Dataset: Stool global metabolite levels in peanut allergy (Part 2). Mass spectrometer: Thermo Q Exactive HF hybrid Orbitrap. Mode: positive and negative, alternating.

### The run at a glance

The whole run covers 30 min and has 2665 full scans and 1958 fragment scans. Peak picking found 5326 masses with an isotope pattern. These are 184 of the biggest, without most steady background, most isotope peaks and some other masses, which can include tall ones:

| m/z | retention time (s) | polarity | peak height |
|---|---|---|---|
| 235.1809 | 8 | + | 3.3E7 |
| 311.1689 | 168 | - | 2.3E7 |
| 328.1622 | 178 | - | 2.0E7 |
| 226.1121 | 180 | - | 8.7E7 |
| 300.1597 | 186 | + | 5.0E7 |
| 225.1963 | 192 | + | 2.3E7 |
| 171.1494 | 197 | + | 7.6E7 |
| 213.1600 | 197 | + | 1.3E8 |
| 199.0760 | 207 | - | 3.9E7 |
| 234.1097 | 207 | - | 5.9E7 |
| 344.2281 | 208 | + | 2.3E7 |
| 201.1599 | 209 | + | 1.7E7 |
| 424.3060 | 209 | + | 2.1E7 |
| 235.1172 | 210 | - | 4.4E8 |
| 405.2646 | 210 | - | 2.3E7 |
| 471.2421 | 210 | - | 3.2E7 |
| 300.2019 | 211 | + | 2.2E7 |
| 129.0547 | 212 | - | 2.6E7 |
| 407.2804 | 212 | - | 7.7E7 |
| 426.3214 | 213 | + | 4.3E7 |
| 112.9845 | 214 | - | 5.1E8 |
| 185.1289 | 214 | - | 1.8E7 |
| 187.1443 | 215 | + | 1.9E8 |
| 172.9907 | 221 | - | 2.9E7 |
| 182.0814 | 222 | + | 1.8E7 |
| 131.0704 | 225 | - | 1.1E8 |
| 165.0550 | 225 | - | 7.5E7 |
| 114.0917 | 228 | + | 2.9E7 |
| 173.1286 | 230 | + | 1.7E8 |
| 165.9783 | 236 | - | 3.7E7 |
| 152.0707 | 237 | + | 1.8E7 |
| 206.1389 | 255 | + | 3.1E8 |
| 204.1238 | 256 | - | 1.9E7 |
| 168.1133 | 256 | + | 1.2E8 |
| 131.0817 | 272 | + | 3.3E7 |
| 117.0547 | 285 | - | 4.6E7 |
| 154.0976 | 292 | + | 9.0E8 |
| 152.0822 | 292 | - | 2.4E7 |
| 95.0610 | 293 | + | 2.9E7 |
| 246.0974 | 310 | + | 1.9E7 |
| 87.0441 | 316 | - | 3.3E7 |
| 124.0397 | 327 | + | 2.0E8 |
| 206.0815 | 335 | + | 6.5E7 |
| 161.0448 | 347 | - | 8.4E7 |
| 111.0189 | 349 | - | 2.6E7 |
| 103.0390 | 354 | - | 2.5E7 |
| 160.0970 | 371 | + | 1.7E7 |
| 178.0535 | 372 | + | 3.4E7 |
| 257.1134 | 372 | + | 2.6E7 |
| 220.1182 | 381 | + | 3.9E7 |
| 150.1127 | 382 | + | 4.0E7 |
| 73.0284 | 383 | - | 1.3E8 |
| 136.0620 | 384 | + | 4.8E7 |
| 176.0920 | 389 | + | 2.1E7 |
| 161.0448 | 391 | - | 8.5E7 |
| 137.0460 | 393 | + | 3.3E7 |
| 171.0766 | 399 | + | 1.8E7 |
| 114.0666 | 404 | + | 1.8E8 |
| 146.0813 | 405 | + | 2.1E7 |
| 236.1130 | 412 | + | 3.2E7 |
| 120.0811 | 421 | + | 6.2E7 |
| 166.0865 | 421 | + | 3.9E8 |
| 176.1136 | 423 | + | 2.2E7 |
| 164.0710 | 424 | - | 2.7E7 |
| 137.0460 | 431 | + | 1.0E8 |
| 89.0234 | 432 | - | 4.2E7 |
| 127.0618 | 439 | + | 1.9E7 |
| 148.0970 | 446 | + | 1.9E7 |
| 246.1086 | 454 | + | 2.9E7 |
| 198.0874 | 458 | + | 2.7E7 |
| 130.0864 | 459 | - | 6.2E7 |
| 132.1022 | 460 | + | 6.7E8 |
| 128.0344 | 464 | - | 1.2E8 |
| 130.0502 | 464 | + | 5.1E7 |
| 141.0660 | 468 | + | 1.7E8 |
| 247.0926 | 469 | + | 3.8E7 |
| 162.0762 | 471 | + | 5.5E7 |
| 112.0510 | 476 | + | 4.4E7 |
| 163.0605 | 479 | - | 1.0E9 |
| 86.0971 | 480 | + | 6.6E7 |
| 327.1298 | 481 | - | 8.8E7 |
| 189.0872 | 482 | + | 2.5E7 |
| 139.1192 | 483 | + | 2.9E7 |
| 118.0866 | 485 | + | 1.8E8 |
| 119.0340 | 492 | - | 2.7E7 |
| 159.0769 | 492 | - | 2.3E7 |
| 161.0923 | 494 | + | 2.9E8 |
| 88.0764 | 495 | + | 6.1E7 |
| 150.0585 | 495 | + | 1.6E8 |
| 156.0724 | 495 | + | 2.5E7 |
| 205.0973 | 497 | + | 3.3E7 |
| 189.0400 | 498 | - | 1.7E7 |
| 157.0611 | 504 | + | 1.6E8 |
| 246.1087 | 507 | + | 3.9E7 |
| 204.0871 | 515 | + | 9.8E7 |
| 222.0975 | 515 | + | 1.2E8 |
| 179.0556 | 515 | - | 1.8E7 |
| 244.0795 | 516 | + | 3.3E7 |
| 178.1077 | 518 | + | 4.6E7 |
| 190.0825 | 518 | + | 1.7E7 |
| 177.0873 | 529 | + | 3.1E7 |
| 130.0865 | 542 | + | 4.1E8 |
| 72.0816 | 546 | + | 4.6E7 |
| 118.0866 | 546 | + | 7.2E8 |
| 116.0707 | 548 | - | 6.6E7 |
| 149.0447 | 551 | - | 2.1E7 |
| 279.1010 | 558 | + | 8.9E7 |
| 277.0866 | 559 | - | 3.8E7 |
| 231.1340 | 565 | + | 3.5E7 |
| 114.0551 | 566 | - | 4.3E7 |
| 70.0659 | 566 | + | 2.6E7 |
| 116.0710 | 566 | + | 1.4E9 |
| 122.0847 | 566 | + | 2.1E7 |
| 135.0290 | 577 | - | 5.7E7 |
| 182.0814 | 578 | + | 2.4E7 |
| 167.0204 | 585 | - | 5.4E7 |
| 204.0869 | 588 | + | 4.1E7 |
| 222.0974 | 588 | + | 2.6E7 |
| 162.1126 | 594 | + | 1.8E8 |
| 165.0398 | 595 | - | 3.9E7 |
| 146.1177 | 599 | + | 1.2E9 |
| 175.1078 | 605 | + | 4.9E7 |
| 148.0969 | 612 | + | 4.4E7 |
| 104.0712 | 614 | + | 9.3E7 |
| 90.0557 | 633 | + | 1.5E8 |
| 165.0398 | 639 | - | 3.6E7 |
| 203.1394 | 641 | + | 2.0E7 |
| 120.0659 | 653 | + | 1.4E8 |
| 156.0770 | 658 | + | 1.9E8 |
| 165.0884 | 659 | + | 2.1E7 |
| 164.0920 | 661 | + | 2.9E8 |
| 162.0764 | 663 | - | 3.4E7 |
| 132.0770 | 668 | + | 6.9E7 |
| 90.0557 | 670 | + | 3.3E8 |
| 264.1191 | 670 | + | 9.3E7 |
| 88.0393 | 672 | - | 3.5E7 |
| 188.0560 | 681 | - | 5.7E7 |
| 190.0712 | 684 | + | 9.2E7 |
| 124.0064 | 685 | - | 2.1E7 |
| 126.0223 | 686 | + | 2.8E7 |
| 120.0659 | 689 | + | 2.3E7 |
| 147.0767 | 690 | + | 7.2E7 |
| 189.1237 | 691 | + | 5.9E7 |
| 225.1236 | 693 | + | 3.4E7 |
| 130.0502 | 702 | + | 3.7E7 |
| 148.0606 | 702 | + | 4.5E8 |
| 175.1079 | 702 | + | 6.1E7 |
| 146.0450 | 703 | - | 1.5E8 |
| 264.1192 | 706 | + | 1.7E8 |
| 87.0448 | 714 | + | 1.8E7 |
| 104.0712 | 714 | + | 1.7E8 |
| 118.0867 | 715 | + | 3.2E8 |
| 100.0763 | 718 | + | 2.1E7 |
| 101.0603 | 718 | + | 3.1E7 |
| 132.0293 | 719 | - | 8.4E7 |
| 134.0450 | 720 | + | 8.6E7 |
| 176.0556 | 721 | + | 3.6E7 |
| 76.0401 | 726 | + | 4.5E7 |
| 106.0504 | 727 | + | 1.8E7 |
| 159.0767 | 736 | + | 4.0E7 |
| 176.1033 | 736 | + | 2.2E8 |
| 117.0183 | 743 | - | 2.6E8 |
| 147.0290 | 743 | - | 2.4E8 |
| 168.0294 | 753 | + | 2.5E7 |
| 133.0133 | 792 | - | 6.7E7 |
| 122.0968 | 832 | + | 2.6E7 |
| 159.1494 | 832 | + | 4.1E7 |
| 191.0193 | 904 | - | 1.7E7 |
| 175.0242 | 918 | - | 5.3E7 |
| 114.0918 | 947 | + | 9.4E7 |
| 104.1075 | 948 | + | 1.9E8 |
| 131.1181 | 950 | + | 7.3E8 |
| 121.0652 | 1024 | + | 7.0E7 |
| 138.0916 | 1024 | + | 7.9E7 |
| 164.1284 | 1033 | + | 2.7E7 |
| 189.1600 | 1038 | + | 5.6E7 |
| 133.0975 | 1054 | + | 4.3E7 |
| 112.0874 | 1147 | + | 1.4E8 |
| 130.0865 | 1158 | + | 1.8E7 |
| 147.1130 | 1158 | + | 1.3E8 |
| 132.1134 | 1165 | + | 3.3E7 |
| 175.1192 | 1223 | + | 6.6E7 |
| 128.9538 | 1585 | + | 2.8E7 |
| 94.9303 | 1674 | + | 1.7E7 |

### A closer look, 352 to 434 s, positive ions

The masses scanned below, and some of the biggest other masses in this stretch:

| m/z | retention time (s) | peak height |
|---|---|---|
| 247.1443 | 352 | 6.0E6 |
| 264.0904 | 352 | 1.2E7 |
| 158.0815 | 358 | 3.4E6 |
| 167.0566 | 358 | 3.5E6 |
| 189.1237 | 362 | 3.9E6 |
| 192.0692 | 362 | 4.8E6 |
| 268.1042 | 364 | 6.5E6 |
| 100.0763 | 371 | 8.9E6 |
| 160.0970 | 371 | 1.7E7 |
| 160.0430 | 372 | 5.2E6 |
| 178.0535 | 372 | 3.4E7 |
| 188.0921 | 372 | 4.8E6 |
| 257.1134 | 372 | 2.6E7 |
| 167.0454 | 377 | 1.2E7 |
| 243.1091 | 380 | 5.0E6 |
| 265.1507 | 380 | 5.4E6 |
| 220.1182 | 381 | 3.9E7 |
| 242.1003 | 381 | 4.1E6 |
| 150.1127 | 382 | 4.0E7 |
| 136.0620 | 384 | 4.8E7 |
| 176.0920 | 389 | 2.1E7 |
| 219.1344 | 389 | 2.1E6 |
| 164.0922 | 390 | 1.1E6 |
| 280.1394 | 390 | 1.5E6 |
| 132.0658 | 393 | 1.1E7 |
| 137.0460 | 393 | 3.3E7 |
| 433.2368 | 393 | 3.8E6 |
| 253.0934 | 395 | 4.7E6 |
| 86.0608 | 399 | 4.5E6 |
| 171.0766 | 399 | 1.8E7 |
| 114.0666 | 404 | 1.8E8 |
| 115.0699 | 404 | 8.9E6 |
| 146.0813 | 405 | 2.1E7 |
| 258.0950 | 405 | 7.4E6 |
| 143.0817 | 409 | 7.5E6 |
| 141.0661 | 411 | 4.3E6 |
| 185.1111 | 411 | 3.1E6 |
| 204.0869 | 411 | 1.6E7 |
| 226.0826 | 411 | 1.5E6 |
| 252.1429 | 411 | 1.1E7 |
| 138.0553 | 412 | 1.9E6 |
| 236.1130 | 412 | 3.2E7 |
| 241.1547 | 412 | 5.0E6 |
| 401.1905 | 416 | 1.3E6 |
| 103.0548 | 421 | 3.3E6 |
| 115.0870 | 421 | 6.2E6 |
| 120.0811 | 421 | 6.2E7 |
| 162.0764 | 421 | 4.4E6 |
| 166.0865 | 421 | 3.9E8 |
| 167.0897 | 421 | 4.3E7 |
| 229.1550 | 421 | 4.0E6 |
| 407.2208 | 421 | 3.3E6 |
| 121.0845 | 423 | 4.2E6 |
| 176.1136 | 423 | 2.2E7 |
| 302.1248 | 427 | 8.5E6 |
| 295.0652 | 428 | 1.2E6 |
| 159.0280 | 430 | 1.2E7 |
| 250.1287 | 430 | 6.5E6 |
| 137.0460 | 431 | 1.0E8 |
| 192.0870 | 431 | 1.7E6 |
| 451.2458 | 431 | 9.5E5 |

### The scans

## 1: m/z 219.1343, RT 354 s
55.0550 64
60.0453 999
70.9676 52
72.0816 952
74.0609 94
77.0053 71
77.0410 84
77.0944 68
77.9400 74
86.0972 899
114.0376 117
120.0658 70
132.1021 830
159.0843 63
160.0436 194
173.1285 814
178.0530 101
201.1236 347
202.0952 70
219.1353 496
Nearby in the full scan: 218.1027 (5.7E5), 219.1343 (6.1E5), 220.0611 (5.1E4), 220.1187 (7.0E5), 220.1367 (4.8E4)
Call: C9H19N2O4+; most likely C9H18N2O4 as [M+H]+. No structure assigned. (p = 0.96). Class: Carboxylic acids and derivatives.
Annotated peaks:
  55.0550: C4H7+
  60.0453: C2H6NO+
  72.0816: C4H10N+
  74.0609: C3H8NO+
  86.0972: C5H12N+
  120.0658: C4H10NO3+ (loss of C5H9NO)
  132.1021: C6H14NO2+ (loss of C3H5NO2)
  173.1285: C8H17N2O2+ (loss of CH2O2)
  201.1236: C9H17N2O3+ (loss of H2O)
  219.1353: precursor

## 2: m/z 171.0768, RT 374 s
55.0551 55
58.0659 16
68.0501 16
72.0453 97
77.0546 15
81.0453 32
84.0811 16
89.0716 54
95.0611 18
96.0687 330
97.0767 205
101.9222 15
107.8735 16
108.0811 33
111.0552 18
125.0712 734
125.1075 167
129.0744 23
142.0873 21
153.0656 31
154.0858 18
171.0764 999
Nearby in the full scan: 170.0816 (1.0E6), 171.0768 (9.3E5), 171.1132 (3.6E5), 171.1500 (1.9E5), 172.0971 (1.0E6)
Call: [M+H]+ of C7H10N2O3; best candidate, uncertain: 1-methyl-5-imidazolelactic acid, Cn1cncc1CC(O)C(=O)O. (p = 0.54). Class: Azoles.
Possible structures for C7H10N2O3 [M+H]+ (probability):
  0.54 1-methyl-5-imidazolelactic acid, Cn1cncc1CC(O)C(=O)O
  0.07 2-hydroxy-3-(1-methylimidazol-4-yl)propanoic acid, Cn1cnc(CC(O)C(=O)O)c1
  0.39 not listed
Annotated peaks:
  55.0551: C4H7+
  72.0453: C3H6NO+ (loss of C4H5NO2)
  81.0453: C4H5N2+ (loss of C3H6O3)
  89.0716: C3H9N2O+ (loss of C4H2O2)
  97.0767: C5H9N2+ (loss of C2H2O3)
  125.0712: C6H9N2O+ (loss of CH2O2)
  153.0656: C7H9N2O2+ (loss of H2O)
  171.0764: precursor

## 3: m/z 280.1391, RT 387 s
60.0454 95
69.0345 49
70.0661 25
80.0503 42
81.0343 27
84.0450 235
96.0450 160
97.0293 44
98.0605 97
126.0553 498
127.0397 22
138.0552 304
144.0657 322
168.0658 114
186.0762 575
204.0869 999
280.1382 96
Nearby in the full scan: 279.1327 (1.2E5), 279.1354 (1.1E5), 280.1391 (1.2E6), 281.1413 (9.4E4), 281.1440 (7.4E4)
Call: C11H22NO7+; most likely C11H21NO7 as [M+H]+. No structure assigned. (p = 0.99). Class: Organooxygen compounds.
Possible structures for C11H21NO7 [M+H]+ (probability):
  0.13 CC(=O)NC1C(OCC(C)O)OC(CO)C(O)C1O (in silico)
  0.06 CC(=O)NC1C(OC(C)CO)OC(CO)C(O)C1O (in silico)
  0.81 not listed
Annotated peaks:
  60.0454: C2H6NO+
  69.0345: C4H5O+
  80.0503: C5H6N+
  84.0450: C4H6NO+
  96.0450: C5H6NO+
  97.0293: C5H5O2+
  98.0605: C5H8NO+
  126.0553: C6H8NO2+
  138.0552: C7H8NO2+
  144.0657: C6H10NO3+
  168.0658: C8H10NO3+
  186.0762: C8H12NO4+
  204.0869: C8H14NO5+ (loss of C3H8O2)
  280.1382: precursor

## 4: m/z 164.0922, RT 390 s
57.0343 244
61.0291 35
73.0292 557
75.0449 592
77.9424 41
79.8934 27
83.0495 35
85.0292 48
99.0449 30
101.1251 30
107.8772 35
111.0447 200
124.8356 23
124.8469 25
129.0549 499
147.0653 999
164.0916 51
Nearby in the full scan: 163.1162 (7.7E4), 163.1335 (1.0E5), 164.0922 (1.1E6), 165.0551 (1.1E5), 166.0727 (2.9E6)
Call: Composition C6H14NO4+; not identified further. (p = 1.00).
Annotated peaks:
  57.0343: C3H5O+
  73.0292: C3H5O2+ (loss of C3H9NO2)
  75.0449: C3H7O2+ (loss of C3H7NO2)
  85.0292: C4H5O2+
  111.0447: C6H7O2+ (loss of 2 H2O + NH3)
  129.0549: C6H9O3+ (loss of H2O + NH3)
  147.0653: C6H11O4+ (loss of NH3)
  164.0916: precursor

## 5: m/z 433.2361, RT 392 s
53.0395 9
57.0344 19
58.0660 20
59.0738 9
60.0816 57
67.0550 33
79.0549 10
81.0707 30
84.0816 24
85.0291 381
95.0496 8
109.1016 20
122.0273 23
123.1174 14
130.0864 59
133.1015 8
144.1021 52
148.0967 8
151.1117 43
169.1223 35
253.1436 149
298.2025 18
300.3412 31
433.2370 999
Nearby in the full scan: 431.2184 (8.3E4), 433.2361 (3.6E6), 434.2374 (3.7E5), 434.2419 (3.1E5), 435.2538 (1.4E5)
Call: C20H37N2O6S+; most likely C20H36N2O6S as [M+H]+. No structure assigned. (p = 0.92).
Possible structures for C20H36N2O6S [M+H]+ (probability):
  0.14 CCCCCC=CC(CC(=O)OC(CC(=O)[O-])C[N+](C)(C)C)SCC(N)C(=O)O (in silico)
  0.03 CCCCCC=CC(CC(=O)OC(CCC(=O)[O-])[N+](C)(C)C)SCC(N)C(=O)O (in silico)
  0.83 not listed
Annotated peaks:
  57.0344: C3H5O+
  58.0660: C3H8N+
  60.0816: C3H10N+
  67.0550: C5H7+
  81.0707: C6H9+
  84.0816: C5H10N+
  85.0291: C4H5O2+
  109.1016: C8H13+
  122.0273: C3H8NO2S+
  130.0864: C6H12NO2+
  144.1021: C7H14NO2+
  151.1117: C10H15O+
  169.1223: C10H17O2+
  253.1436: C14H21O4+
  298.2025: C16H28NO4+
  433.2370: precursor

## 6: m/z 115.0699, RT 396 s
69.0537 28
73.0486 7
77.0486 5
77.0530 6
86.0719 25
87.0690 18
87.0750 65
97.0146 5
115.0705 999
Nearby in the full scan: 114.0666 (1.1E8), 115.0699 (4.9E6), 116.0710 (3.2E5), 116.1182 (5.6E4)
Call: Composition C4H8N3O+; not identified further. The selected precursor is its M+1 isotope peak.

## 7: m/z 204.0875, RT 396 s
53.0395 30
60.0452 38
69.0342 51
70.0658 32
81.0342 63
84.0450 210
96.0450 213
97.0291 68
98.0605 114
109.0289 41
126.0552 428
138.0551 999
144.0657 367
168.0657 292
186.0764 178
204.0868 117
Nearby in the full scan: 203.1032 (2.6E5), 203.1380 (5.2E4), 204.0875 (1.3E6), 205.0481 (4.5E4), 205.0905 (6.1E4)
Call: Composition C8H14NO5+; not identified further. (p = 1.00). Class: Organooxygen compounds.
Annotated peaks:
  69.0342: C4H5O+
  81.0342: C5H5O+
  84.0450: C4H6NO+
  96.0450: C5H6NO+
  97.0291: C5H5O2+
  98.0605: C5H8NO+
  109.0289: C6H5O2+
  126.0552: C6H8NO2+ (loss of C2H6O3)
  138.0551: C7H8NO2+
  144.0657: C6H10NO3+ (loss of C2H4O2)
  168.0657: C8H10NO3+ (loss of 2 H2O)
  186.0764: C8H12NO4+ (loss of H2O)
  204.0868: precursor

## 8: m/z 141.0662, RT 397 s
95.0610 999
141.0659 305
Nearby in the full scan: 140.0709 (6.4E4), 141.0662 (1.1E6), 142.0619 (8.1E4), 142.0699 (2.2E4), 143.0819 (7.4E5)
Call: [M+H]+ of C6H8N2O2; best candidate, uncertain: Methylimidazoleacetic acid, Cn1cnc(CC(=O)O)c1. (p = 0.58).
Possible structures for C6H8N2O2 [M+H]+ (probability):
  0.58 Methylimidazoleacetic acid, Cn1cnc(CC(=O)O)c1
  0.04 (1-methylimidazol-4-yl)methyl formate, Cn1cnc(COC=O)c1
  0.38 not listed
Annotated peaks:
  95.0610: C5H7N2+ (loss of CH2O2)
  141.0659: precursor

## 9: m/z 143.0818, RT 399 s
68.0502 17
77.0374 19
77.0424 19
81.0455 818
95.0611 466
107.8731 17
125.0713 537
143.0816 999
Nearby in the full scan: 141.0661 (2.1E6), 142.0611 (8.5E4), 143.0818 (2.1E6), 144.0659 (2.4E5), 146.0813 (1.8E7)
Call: C6H11N2O2+; most likely C6H10N2O2 as [M+H]+. No structure assigned. (p = 0.98).
Annotated peaks:
  81.0455: C4H5N2+ (loss of C2H6O2)
  95.0611: C5H7N2+ (loss of CH4O2)
  125.0713: C6H9N2O+ (loss of H2O)
  143.0816: precursor

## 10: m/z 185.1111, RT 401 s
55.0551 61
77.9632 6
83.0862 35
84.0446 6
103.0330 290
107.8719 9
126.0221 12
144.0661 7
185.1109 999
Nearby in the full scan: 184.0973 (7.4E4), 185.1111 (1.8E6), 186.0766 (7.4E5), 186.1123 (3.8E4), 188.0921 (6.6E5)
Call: C9H17N2S+; most likely C9H16N2S as [M+H]+. No structure assigned. (p = 0.95).
Annotated peaks:
  55.0551: C4H7+
  83.0862: C6H11+
  103.0330: C3H7N2S+ (loss of C6H10)
  185.1109: precursor

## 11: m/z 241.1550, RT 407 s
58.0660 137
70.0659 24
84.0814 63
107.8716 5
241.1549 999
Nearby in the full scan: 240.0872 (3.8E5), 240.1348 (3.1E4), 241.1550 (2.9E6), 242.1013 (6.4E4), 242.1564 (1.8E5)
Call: Ion formula probably C12H21N2O3+. (p = 0.53).
Annotated peaks:
  58.0660: C3H8N+
  70.0659: C4H8N+
  84.0814: C5H10N+
  241.1549: precursor

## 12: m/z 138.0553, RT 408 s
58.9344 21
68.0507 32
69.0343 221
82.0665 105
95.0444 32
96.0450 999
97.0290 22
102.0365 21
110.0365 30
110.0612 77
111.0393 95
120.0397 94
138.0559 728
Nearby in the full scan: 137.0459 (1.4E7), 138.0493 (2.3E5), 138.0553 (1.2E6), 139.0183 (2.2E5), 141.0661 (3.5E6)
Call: Appears at about the same time as scan 7, whose fragments include this mass, so it may be a piece formed before the scan. Going by this scan only: Mass differences fit C2H2O to 96.0450. Low-mass fragments fit 110.0612 C6H8NO+, 96.0450 C5H6NO+, 69.0343 C4H5O+.

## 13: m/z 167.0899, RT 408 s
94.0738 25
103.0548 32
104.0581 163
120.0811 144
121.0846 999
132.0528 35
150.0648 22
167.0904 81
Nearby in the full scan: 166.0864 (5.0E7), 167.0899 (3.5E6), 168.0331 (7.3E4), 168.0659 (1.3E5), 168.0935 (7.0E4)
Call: Composition C9H12NO2+; not identified further. The selected precursor is its M+1 isotope peak.

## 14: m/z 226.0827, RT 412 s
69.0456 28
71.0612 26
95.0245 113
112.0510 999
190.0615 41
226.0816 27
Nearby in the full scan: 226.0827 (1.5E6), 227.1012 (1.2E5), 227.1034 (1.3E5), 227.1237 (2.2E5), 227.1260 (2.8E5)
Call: Composition C9H12N3O4+; not identified further. (p = 1.00). Class: Diazines.
Possible structures for C9H11N3O4 [M+H]+ (probability):
  0.16 3'-deoxy-3',4'-didehydro-cytidine, Nc1ccn(C2OC(CO)=CC2O)c(=O)n1
  0.15 Ancitabine, N=c1ccn2c(n1)OC1C(O)C(CO)OC12
  0.11 Nc1ccn(C2CC(O)C(C=O)O2)c(=O)n1
  0.58 not listed
Annotated peaks:
  95.0245: C4H3N2O+
  112.0510: C4H6N3O+
  190.0615: C9H8N3O2+ (loss of 2 H2O)
  226.0816: precursor

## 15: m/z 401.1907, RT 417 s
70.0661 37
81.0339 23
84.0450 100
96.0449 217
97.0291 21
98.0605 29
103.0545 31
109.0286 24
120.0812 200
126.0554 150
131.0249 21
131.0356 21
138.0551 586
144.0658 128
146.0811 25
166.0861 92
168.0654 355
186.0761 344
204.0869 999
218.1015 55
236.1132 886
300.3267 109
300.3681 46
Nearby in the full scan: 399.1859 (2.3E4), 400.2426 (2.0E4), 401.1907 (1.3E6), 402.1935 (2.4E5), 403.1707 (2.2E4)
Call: Low-mass fragments fit 144.0658 C6H10NO3+, 120.0812 C8H10N+, 96.0449 C5H6NO+, 84.0450 C4H6NO+. Often a marker: 120.0812 (phenylalanine immonium); isomers are possible. Ranked ion formulas (unconfirmed): C18H29N2O8+ 0.11.

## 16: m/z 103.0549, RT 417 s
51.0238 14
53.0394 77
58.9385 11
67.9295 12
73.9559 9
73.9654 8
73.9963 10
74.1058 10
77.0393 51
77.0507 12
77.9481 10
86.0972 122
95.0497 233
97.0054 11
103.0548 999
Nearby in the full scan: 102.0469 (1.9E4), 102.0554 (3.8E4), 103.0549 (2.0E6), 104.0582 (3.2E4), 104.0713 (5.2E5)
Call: Low-mass fragments fit 77.0393 C6H5+, 51.0238 C4H3+.

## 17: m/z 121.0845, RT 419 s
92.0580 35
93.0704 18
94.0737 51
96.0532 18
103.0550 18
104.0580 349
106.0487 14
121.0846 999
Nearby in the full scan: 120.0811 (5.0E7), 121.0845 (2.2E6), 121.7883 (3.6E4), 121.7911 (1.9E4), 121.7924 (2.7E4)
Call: Ion formula probably C8H10N+. The selected precursor is its M+1 isotope peak.

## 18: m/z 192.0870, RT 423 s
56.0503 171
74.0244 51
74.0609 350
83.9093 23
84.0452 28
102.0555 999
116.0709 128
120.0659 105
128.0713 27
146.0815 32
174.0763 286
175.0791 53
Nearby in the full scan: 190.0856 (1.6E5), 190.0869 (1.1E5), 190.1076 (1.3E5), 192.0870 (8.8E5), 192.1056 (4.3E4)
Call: Level 3: related to the [M+H]+ ion of 3-hydroxybutyroyl homoserine, CC(O)CC(=O)NC(CCO)C(=O)O, with -CH2 (-14.0157 Da). Likely C7H13NO5, observed as [M+H]+. Suggests one CH2 fewer (demethylated form or lower homolog). The formula is firmer than the structure.
Annotated peaks:
  56.0503: C3H6N+
  74.0244: C2H4NO2+
  74.0609: C3H8NO+
  84.0452: C4H6NO+
  102.0555: C4H8NO2+ (loss of C3H6O3)
  116.0709: C5H10NO2+ (loss of C2H4O3)
  120.0659: C4H10NO3+ (loss of C3H4O2)
  128.0713: C6H10NO2+ (loss of CH2O2 + H2O)
  146.0815: C6H12NO3+ (loss of CH2O2)
  174.0763: C7H12NO4+ (loss of H2O)

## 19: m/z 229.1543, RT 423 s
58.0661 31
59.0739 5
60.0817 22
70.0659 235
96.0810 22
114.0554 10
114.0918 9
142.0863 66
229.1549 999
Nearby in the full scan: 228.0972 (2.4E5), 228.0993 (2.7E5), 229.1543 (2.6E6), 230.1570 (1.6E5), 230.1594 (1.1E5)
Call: Composition C11H21N2O3+; not identified further. (p = 0.99). Class: Carboxylic acids and derivatives.
Annotated peaks:
  58.0661: C3H8N+
  60.0817: C3H10N+
  70.0659: C4H8N+
  96.0810: C6H10N+
  114.0554: C5H8NO2+
  142.0863: C7H12NO2+ (loss of C4H9NO)
  229.1549: precursor

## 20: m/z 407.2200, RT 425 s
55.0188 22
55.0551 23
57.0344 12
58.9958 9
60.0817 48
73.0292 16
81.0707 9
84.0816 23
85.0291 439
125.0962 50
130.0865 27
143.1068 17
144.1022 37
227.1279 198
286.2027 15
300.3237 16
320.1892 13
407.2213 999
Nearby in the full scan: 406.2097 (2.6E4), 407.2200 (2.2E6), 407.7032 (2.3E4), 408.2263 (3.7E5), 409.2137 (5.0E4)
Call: C18H35N2O6S+; most likely C18H34N2O6S as [M+H]+. No structure assigned. (p = 0.91).
Possible structures for C18H34N2O6S [M+H]+ (probability):
  0.19 CCCCCC(CC(=O)OC(CC(=O)[O-])C[N+](C)(C)C)SCC(N)C(=O)O (in silico)
  0.81 not listed
Annotated peaks:
  55.0188: C3H3O+
  55.0551: C4H7+
  60.0817: C3H10N+
  84.0816: C5H10N+
  85.0291: C4H5O2+
  125.0962: C8H13O+
  130.0865: C6H12NO2+
  144.1022: C7H14NO2+
  227.1279: C12H19O4+
  407.2213: precursor

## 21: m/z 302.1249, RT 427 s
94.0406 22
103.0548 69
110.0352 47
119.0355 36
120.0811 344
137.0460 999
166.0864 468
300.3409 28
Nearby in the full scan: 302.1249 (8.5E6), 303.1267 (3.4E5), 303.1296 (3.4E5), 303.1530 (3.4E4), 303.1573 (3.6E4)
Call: Low-mass fragments fit 120.0811 C8H10N+, 103.0548 C8H7+. Often a marker: 120.0811 (phenylalanine immonium); isomers are possible. Ranked ion formulas (unconfirmed): C14H24NO2S2+ 0.27.

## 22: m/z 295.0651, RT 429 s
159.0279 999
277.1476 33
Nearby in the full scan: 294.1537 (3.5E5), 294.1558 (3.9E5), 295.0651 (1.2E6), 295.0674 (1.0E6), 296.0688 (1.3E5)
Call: Ion formula probably C10H8N8NaO2+. This ion alone may not settle the call. (p = 0.71) The spectrum may be mixed.
Annotated peaks:
  159.0279: C5H4N4NaO+

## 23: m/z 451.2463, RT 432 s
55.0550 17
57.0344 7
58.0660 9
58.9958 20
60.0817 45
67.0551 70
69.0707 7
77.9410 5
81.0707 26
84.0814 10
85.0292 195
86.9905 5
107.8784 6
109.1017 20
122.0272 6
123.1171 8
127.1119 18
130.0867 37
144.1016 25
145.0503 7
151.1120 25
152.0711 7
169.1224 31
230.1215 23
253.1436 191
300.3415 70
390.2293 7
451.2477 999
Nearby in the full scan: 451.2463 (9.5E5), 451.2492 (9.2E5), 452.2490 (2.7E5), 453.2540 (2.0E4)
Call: Low-mass fragments fit 130.0867 C6H12NO2+, 109.1017 C8H13+, 85.0292 C4H5O2+, 84.0814 C5H10N+, 81.0707 C6H9+, 67.0551 C5H7+, 60.0817 C3H10N+, 55.0550 C4H7+. Often a marker: 85.0292 (the acylcarnitine marker); isomers are possible.

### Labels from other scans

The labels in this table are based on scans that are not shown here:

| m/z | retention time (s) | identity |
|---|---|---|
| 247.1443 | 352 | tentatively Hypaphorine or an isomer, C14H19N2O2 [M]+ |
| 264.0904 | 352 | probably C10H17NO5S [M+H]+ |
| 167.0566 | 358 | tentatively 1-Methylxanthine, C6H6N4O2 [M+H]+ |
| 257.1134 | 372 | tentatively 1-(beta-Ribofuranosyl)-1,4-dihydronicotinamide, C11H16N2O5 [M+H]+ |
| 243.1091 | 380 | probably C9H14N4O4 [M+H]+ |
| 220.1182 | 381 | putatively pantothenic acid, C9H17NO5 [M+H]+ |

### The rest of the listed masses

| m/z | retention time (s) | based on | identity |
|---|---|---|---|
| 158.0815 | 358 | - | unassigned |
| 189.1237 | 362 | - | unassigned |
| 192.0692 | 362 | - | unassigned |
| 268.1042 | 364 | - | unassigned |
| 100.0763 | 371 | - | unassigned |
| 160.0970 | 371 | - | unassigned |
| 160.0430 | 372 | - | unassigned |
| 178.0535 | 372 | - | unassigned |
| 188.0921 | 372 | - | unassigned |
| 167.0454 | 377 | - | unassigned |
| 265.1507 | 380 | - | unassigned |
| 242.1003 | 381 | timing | probably [M+Na]+ of the molecule that gives 220.1182 (putatively pantothenic acid) |
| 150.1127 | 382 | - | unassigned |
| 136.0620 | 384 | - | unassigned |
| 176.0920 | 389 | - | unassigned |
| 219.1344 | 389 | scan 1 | probably C9H18N2O4 [M+H]+ |
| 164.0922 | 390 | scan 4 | C6H14NO4+ |
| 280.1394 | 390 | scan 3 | probably C11H21NO7 [M+H]+ |
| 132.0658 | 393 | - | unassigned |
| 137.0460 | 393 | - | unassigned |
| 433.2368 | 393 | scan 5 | probably C20H36N2O6S [M+H]+ |
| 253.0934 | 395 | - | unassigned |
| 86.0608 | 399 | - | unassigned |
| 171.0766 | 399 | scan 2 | tentatively 1-methyl-5-imidazolelactic acid, C7H10N2O3 [M+H]+ |
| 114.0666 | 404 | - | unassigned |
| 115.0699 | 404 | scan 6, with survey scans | probably an isotope peak of 114.0666 |
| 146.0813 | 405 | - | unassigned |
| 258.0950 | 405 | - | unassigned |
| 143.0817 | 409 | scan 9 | probably C6H10N2O2 [M+H]+ |
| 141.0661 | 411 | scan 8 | tentatively Methylimidazoleacetic acid, C6H8N2O2 [M+H]+ |
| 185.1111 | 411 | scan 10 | probably C9H16N2S [M+H]+ |
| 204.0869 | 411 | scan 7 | C8H14NO5+ |
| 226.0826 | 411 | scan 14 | C9H12N3O4+ |
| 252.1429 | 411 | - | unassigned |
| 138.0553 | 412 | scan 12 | unassigned |
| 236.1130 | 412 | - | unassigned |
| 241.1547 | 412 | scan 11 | tentatively C12H21N2O3+ |
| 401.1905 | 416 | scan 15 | unassigned |
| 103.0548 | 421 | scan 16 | unassigned |
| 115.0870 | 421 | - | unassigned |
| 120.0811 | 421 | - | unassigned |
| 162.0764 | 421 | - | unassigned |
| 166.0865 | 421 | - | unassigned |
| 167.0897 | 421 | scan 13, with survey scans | probably an isotope peak of 166.0865 |
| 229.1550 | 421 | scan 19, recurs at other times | C11H21N2O3+ (perhaps background, or a peak's tail) |
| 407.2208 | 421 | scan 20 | probably C18H34N2O6S [M+H]+ |
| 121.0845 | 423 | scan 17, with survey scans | probably an isotope peak of 120.0811 |
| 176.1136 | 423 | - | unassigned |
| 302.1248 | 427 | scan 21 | unassigned |
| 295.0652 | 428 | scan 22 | tentatively C10H8N8NaO2+ (the spectrum may be mixed) |
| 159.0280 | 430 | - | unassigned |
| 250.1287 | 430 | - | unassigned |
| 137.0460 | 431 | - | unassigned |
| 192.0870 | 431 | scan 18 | probably C7H13NO5 [M+H]+ |
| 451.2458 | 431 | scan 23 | unassigned |

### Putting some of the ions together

- At 381 s, 2 masses probably come from one molecule, putatively pantothenic acid (C9H17NO5): 220.1182 [M+H]+ and 242.1003 [M+Na]+.